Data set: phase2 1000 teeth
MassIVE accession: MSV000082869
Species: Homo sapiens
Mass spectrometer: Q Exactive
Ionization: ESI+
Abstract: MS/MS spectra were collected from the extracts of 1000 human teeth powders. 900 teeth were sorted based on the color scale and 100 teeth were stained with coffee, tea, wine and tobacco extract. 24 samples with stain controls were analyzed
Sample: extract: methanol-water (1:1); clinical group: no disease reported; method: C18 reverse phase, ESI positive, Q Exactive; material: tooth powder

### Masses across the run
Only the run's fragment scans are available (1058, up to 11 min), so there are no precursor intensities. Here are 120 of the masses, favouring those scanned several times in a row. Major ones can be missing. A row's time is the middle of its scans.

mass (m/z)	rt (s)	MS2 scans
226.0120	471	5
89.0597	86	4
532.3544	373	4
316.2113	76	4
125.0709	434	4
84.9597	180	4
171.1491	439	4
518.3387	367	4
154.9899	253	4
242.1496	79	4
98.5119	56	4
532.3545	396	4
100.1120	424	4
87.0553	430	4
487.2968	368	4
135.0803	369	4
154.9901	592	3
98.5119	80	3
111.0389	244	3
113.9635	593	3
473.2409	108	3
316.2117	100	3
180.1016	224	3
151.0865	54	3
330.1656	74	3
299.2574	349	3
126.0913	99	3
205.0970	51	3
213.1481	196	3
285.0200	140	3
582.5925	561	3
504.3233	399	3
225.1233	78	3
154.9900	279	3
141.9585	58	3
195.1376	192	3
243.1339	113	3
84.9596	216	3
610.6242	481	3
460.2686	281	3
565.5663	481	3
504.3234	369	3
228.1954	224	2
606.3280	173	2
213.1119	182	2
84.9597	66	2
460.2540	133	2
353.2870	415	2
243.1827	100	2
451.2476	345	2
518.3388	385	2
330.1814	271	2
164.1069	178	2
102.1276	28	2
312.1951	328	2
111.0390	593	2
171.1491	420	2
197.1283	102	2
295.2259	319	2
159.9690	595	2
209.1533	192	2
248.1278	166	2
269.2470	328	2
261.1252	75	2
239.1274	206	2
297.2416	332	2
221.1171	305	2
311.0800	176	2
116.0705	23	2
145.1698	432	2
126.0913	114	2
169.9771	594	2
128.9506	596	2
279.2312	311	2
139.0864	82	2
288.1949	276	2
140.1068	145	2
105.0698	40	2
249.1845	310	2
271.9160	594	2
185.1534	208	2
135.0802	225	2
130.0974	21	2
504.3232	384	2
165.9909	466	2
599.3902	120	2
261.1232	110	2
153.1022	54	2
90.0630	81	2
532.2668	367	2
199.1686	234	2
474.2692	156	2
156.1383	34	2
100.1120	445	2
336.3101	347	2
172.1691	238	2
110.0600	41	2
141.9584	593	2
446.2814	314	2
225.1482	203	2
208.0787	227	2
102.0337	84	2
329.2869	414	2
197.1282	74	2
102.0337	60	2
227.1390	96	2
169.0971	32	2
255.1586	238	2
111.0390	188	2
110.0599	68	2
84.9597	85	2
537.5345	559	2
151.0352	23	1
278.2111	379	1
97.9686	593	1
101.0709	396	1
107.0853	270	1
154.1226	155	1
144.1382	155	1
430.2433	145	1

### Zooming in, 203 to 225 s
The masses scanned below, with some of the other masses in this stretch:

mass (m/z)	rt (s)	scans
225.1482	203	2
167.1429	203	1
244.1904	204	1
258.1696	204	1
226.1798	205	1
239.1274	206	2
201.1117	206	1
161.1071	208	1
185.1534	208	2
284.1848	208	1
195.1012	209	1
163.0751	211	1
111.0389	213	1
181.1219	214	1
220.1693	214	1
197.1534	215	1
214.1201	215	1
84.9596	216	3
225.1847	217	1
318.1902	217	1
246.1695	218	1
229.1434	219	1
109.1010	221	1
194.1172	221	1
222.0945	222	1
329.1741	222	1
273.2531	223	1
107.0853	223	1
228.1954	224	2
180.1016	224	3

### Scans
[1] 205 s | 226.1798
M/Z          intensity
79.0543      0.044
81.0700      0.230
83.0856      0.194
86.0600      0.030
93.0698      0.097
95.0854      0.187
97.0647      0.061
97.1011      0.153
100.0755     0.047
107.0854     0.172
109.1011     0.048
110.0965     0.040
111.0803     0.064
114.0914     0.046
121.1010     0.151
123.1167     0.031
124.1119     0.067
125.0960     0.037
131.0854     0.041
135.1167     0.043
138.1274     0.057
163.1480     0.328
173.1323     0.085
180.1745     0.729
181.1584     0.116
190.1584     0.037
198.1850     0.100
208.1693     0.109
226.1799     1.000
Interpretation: Level 3: related to the [M+H-H2O]+ ion of Brassylic acid, O=C(O)CCCCCCCCCCCC(=O)O, with +HN -O (-0.9840 Da). That gives C13H24NO2+. Reads as O replaced by NH (such as acid to amide). The scaffold is a hypothesis.

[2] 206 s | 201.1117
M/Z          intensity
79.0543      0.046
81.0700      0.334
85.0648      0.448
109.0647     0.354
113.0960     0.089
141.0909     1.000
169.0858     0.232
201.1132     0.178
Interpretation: Fragment formulas: 141.0909 C8H13O2+, 109.0647 C7H9O+, 85.0648 C5H9O+, 81.0700 C6H9+. Ion formula C10H17O4+; adduct and structure open.

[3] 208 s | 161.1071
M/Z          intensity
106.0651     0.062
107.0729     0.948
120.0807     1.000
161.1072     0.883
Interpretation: Peaks explained: 120.0807 C8H10N+, 106.0651 C7H8N+. Ion formula C10H13N2+; adduct and structure open.

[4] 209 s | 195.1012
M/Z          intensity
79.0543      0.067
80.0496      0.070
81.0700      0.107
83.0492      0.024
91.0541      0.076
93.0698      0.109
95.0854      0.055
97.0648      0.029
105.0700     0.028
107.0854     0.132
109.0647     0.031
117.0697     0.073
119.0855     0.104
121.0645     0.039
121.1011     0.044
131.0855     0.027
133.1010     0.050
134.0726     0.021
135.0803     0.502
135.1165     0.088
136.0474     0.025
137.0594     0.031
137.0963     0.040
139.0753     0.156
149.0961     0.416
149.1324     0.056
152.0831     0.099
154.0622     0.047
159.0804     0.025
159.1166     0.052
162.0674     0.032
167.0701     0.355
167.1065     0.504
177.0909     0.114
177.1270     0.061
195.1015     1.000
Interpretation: C11H15O3+; most likely C11H14O3 as [M+H]+. No structure assigned.

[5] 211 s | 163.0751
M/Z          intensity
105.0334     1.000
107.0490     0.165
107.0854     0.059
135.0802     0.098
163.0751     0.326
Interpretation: Ion formula C10H11O2+; adduct and structure open.

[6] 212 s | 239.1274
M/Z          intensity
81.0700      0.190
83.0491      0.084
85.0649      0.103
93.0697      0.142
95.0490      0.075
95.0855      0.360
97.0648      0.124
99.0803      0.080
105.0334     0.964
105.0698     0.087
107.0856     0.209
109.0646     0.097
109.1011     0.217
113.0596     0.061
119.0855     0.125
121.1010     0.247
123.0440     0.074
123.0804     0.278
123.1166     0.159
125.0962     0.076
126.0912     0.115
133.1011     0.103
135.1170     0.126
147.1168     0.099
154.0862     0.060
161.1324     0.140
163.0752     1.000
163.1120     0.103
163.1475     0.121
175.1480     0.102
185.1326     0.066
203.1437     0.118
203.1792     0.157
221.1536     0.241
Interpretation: Fragments: 163.0752 C10H11O2+, 123.0804 C8H11O+, 121.1010 C9H13+, 109.1011 C8H13+, 105.0334 C7H5O+, 95.0855 C7H11+. Ion formula C13H19O4+; adduct and structure open.

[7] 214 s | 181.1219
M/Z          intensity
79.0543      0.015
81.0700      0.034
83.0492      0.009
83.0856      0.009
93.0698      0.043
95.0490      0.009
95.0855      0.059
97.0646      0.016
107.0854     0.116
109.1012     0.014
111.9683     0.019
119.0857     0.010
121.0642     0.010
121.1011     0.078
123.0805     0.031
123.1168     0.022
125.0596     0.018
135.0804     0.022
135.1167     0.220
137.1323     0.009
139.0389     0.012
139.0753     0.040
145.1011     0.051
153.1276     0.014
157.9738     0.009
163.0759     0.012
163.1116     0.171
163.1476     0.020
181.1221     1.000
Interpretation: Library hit: Dihydroactinidiolide; C11H16O2; [M+H]+; CC1(C)CCCC2(C)OC(=O)C=C12.

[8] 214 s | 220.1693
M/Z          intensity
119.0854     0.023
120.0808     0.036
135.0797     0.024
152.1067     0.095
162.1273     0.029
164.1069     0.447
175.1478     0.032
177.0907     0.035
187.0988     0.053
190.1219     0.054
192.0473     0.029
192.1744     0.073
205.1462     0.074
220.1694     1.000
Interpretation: C14H22NO+; most likely C14H21NO as [M+H]+. No structure assigned.

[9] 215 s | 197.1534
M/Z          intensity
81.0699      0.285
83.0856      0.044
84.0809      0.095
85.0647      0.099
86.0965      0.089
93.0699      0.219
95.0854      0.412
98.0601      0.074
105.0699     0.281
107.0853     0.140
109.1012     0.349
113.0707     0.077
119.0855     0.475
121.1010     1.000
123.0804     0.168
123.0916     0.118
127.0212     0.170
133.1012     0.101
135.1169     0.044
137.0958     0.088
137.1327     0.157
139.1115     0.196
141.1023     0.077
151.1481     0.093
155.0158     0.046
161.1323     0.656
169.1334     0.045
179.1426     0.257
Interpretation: Assigned ions: 161.1323 C12H17+, 121.1010 C9H13+. Ion formula C12H21O2+; adduct and structure open.

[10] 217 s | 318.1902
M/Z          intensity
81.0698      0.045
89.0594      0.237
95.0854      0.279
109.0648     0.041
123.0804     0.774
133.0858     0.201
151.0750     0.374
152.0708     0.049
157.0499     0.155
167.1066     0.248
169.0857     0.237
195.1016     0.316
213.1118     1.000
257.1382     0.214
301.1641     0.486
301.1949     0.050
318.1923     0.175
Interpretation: Assigned product ions: 301.1641 C15H25O6+, 213.1118 C11H17O4+, 123.0804 C8H11O+. C15H28NO6+; most likely C15H24O6 as [M+NH4]+. No structure assigned.

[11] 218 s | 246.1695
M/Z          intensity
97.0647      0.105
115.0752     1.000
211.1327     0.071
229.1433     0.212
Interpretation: Ion formula C12H24NO4+; adduct and structure open.

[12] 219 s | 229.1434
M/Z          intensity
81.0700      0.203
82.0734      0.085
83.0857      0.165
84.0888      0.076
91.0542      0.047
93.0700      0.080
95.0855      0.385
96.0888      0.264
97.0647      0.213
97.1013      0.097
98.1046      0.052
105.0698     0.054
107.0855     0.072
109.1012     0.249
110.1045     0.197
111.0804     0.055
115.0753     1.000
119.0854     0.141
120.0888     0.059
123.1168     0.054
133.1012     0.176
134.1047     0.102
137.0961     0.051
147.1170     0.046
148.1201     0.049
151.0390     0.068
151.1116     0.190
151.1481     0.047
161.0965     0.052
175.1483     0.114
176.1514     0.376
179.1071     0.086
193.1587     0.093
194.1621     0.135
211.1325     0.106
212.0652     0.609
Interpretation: Ion formula C12H21O4+; adduct and structure open.

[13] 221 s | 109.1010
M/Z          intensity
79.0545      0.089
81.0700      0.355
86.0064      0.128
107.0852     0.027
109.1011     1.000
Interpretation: Ion formula C8H13+; adduct and structure open. Possibly formed in the source.

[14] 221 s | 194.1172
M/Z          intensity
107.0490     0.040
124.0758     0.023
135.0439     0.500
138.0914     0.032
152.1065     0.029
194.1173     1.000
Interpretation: Fragment formulas: 135.0439 C8H7O2+, 107.0490 C7H7O+. Ion formula C11H16NO2+; adduct and structure open.

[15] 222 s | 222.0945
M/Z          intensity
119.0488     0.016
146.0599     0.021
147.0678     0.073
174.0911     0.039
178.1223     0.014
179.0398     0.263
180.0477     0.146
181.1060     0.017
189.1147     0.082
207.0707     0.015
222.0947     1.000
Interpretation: Assigned ions: 180.0477 C9H10NOS+, 174.0911 C11H12NO+, 146.0599 C9H8NO+, 119.0488 C8H7O+. C12H16NOS+; most likely C12H15NOS as [M+H]+. No structure assigned.

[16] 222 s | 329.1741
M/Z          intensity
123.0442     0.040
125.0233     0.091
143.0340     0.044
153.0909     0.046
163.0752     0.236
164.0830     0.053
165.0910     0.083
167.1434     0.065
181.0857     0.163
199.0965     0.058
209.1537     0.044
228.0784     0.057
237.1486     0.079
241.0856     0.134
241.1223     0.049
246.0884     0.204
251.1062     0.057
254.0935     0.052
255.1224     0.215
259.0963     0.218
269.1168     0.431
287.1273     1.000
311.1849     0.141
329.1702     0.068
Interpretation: Peaks explained: 287.1273 C17H19O4+, 269.1168 C17H17O3+. Ion formula C20H25O4+; adduct and structure open.

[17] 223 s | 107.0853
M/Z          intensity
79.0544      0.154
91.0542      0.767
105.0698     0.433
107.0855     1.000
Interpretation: Fragments: 91.0542 C7H7+, 79.0544 C6H7+. Ion formula C8H11+; adduct and structure open.
Ranked candidates for C8H12O [M+H-H2O]+:
7% 2,5-dimethylcyclohexa-2,4-dien-1-ol, CC1=CC=C(C)C(O)C1
6% 1,5-dimethylcyclohexa-2,4-dien-1-ol, CC1=CC=CC(C)(O)C1
5% 1,4-dimethylcyclohexa-2,4-dien-1-ol, CC1=CCC(C)(O)C=C1
82% not listed

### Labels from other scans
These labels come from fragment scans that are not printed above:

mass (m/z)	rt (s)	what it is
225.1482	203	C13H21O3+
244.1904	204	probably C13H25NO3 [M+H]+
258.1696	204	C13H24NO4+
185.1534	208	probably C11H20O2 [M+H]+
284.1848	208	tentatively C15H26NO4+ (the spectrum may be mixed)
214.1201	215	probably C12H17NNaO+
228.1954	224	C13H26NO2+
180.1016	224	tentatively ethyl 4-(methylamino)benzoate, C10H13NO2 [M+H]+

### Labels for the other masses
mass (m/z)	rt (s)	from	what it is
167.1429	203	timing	probably [M+H-H2O]+ of the molecule that gives 185.1534 (C11H20O2)
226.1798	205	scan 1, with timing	probably [M+H-H2O]+ of the molecule that gives 244.1904 (C13H25NO3)
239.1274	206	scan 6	C13H19O4+
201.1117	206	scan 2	C10H17O4+
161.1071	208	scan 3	C10H13N2+
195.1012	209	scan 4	probably C11H14O3 [M+H]+
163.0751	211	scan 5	C10H11O2+
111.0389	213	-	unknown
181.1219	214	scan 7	putatively Dihydroactinidiolide, C11H16O2 [M+H]+
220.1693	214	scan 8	probably C14H21NO [M+H]+
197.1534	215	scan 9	C12H21O2+
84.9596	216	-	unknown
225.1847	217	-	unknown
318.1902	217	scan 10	probably C15H24O6 [M+NH4]+
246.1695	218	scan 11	C12H24NO4+
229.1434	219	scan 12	C12H21O4+
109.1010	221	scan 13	C8H13+
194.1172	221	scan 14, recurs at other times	C11H16NO2+ (perhaps background, or a peak's tail)
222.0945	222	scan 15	probably C12H15NOS [M+H]+
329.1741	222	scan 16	C20H25O4+
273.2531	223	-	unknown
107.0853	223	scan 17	C8H11+

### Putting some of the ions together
- At 204 s, 2 masses probably come from one molecule, C13H25NO3: 244.1904 [M+H]+ and 226.1798 [M+H-H2O]+.
- At 208 s, 2 masses probably come from one molecule, C11H20O2: 185.1534 [M+H]+ and 167.1429 [M+H-H2O]+.